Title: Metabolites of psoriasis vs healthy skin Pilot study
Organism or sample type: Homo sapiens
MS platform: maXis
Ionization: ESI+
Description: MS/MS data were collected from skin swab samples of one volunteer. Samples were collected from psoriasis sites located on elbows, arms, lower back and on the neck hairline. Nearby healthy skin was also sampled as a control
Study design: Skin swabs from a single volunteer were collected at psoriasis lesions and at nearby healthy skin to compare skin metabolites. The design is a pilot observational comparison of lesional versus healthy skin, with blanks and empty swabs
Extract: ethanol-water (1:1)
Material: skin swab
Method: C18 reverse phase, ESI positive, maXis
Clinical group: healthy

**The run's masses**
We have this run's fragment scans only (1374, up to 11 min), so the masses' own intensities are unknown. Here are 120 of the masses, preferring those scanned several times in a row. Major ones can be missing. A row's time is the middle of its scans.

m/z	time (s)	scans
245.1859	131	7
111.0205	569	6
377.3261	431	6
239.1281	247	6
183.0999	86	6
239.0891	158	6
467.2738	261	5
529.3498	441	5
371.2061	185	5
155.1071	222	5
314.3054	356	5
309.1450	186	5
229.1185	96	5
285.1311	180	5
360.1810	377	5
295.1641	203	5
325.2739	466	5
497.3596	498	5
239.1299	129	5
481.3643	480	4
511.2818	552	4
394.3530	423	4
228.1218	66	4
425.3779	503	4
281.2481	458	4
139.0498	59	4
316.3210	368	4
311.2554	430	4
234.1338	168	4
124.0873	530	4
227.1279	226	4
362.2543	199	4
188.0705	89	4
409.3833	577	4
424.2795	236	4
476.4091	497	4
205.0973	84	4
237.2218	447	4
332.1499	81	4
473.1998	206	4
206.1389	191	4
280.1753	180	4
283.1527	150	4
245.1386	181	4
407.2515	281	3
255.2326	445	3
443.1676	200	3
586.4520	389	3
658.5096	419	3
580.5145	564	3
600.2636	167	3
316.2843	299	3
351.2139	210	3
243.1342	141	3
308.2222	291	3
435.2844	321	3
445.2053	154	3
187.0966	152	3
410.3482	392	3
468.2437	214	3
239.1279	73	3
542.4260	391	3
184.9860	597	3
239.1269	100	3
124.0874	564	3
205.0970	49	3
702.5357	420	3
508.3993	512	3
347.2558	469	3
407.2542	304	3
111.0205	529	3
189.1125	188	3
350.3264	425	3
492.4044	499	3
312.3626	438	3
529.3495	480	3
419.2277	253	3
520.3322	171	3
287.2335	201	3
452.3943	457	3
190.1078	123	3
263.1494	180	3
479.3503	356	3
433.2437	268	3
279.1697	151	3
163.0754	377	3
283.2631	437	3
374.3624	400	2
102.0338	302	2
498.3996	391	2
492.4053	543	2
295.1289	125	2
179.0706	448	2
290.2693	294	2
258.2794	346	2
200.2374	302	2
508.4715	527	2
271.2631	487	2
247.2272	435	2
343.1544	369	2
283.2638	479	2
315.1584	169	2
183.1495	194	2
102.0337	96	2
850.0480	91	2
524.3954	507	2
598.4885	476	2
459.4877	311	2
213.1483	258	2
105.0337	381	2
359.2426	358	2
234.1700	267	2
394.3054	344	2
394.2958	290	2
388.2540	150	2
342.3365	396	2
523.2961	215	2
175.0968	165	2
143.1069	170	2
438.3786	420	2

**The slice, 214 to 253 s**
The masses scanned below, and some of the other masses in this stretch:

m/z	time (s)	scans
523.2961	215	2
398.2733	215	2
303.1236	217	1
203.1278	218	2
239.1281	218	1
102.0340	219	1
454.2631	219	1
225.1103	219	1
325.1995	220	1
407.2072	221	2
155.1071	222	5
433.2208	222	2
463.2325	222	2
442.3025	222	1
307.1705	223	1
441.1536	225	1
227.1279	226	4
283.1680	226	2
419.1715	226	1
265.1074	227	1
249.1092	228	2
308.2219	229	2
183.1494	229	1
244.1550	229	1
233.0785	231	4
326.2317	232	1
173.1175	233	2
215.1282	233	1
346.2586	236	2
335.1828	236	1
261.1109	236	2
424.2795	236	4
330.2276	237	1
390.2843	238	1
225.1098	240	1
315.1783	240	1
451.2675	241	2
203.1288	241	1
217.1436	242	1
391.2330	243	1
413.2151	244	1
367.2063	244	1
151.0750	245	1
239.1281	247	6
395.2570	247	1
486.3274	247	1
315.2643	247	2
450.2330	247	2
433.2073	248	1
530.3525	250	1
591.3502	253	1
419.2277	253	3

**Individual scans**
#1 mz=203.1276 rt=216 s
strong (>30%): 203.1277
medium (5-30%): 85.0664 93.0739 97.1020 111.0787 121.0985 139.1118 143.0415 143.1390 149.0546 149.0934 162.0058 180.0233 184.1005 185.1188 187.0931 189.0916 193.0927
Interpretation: Tentative composition C10H19O4+. Much of the strong signal is not assigned to this ion.

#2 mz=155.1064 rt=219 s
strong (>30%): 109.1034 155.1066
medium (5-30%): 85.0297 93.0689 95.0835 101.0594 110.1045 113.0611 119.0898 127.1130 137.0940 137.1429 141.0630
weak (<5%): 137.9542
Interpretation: Tentative composition C9H15O2+.

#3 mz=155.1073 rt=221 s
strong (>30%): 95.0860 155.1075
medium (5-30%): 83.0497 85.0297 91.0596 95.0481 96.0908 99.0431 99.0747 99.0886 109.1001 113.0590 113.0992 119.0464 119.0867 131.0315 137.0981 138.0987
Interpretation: Tentative composition C9H15O2+.

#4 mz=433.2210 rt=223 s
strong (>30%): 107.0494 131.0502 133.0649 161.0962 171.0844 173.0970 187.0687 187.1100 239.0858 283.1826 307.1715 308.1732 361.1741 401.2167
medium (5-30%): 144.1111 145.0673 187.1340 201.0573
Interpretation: Fragments with one fitting formula: 107.0494 C7H7O+.

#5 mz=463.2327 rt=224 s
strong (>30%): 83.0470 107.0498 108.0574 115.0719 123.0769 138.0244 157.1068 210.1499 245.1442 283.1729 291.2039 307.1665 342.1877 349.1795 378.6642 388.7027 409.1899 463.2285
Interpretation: The ion is C25H35O8+. A better scan would help confirm this. Much of the strong signal is not assigned to this ion.

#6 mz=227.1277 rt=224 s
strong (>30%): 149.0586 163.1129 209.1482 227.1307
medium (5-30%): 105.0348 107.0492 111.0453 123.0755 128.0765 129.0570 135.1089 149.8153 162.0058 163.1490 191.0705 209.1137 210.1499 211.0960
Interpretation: Fragments with one fitting formula: 107.0492 C7H7O+.

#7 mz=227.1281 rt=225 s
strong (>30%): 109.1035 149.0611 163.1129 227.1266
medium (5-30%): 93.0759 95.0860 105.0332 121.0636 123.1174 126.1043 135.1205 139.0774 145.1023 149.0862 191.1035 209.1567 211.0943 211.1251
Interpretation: Tentative composition C12H19O4+.

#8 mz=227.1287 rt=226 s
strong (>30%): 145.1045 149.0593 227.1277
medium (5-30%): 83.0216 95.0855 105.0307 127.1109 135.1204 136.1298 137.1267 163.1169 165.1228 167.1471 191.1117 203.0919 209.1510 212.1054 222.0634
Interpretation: The ion is C12H19O4+. A better scan would help confirm this. Much of the strong signal is not assigned to this ion.

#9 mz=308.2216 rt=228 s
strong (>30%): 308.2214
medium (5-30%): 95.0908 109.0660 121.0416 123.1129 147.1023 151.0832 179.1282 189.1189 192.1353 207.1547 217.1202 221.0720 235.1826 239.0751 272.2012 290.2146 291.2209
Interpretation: The ion is C18H30NO3+. A better scan would help confirm this.

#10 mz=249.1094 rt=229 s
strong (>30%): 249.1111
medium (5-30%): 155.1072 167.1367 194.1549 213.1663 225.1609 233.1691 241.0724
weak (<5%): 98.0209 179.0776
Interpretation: Tentative composition C12H18NaO4+. Another ion of the same compound would help confirm this.

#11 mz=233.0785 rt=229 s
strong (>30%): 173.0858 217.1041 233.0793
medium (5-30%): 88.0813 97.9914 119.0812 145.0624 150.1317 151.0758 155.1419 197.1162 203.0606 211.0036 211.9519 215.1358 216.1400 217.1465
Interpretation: Fragments with one fitting formula: 151.0758 C9H11O2+, 119.0812 C4H11N2O2+.

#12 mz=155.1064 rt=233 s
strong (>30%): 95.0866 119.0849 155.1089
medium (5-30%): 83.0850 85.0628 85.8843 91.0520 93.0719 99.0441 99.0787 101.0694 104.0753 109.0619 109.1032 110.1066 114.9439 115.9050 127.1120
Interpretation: Losses from the precursor: CO to 127.1120, 2 H2O to 119.0849, C4H8 to 99.0441. Fragments with one fitting formula: 127.1120 C8H15O+, 99.0441 C5H7O2+, 83.0850 C6H11+.

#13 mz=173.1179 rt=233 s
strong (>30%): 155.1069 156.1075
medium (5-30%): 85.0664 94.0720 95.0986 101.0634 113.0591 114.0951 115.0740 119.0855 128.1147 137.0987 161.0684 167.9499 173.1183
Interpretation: Tentative composition C9H17O3+. A better scan would help confirm this.

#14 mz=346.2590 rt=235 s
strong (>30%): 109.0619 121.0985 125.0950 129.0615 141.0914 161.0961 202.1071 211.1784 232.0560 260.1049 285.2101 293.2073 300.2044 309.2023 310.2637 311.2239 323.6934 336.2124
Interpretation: Tentative composition C18H36NO5+. A better scan would help confirm this. Much of the strong signal is not assigned to this ion.

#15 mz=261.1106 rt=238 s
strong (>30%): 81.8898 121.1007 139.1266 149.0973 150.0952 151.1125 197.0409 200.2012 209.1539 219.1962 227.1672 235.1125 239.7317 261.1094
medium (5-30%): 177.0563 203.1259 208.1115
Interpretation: Tentative composition C13H18NaO4+. A better scan would help confirm this. Much of the strong signal is not assigned to this ion.

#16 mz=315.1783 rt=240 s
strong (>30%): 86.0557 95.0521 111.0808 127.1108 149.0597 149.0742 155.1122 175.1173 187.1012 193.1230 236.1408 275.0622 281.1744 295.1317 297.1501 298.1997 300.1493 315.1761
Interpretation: Fragments with one fitting formula: 111.0808 C7H11O+.

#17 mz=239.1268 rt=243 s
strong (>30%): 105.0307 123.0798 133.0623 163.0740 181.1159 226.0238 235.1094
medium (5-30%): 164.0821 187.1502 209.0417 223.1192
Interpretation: Tentative composition C13H19O4+. A better scan would help confirm this.

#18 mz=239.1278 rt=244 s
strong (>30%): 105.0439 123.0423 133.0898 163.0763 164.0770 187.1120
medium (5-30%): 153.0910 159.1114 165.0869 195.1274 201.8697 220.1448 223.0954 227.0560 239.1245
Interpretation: The ion is C13H19O4+. A better scan would help confirm this. Much of the strong signal is not assigned to this ion.

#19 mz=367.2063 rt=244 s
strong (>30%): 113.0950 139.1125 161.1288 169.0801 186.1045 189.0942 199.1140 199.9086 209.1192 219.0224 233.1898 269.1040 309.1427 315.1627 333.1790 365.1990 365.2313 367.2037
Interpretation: Fragments with one fitting formula: 161.1288 C7H17N2O2+.

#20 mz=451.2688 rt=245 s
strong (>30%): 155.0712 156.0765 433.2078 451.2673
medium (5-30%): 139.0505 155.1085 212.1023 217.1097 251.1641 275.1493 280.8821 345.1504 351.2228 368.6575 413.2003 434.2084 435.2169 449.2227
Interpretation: Fragments with one fitting formula: 156.0765 C6H10N3O2+, 139.0505 C6H7N2O2+.

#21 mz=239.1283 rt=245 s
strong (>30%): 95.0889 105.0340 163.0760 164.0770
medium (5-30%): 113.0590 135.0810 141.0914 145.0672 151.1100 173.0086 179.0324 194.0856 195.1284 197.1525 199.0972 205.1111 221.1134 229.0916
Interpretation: Tentative composition C13H19O4+. Much of the strong signal is not assigned to this ion.

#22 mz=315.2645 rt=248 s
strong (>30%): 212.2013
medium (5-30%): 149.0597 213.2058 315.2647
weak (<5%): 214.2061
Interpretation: Candidate ion formulas, none certain: C17H35N2O3+, score 0.08.

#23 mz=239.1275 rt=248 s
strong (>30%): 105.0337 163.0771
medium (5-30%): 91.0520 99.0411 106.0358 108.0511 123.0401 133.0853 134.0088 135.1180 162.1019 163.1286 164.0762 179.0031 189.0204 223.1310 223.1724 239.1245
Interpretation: The ion is C13H19O4+. A better scan would help confirm this. Much of the strong signal is not assigned to this ion.

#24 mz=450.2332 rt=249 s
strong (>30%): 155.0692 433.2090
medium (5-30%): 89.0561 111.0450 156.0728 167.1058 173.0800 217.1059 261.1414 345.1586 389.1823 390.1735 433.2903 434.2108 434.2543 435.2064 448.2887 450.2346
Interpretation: The ion is C20H36NO10+. A better scan would help confirm this.

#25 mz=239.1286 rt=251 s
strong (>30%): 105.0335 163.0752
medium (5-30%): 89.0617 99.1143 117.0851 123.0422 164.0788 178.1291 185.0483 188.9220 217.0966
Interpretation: Ion C13H19O4+, likely [M+H]+ of C13H18O4; structure open. A better scan would help confirm this. Confidence 0.93.
Peak formulas, by exact mass: m/z 163.0752 C10H11O2+ (loss of C3H8O2); m/z 105.0335 C7H5O+ (loss of C6H14O3)

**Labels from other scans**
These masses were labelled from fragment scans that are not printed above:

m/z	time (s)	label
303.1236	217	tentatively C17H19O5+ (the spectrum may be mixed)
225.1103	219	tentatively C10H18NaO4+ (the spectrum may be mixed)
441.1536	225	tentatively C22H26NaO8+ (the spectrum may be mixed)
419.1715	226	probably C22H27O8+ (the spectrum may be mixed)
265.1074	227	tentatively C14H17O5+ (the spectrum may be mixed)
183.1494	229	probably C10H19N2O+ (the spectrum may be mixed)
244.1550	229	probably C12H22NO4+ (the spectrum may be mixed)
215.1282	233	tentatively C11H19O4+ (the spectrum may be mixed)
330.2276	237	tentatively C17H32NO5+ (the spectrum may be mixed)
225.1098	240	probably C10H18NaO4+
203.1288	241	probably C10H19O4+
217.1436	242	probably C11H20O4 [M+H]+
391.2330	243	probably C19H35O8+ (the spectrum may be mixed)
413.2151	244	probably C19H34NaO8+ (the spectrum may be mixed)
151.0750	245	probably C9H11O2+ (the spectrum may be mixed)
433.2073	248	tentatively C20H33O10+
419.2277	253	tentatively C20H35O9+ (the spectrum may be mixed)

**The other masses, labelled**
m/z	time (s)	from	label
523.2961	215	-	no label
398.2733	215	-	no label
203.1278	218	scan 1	tentatively C10H19O4+ (the spectrum may be mixed)
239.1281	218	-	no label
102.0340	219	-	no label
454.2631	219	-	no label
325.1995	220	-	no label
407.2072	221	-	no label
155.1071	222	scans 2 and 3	tentatively C9H15O2+
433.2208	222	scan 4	no label
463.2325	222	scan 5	probably C25H35O8+ (the spectrum may be mixed)
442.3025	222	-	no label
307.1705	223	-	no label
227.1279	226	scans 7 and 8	tentatively C12H19O4+
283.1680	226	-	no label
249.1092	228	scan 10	tentatively C12H18NaO4+
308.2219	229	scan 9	probably C18H30NO3+
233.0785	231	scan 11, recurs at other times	no label (perhaps background, or a peak's tail)
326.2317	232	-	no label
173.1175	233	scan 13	tentatively C9H17O3+
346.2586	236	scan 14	tentatively C18H36NO5+ (the spectrum may be mixed)
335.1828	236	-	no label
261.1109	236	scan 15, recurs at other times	tentatively C13H18NaO4+ (the spectrum may be mixed) (perhaps background, or a peak's tail)
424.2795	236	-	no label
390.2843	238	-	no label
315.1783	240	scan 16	no label
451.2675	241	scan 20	no label
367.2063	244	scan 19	no label
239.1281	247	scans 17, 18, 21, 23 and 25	probably C13H18O4 [M+H]+
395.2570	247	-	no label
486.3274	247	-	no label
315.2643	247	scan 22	no label
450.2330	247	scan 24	probably C20H36NO10+
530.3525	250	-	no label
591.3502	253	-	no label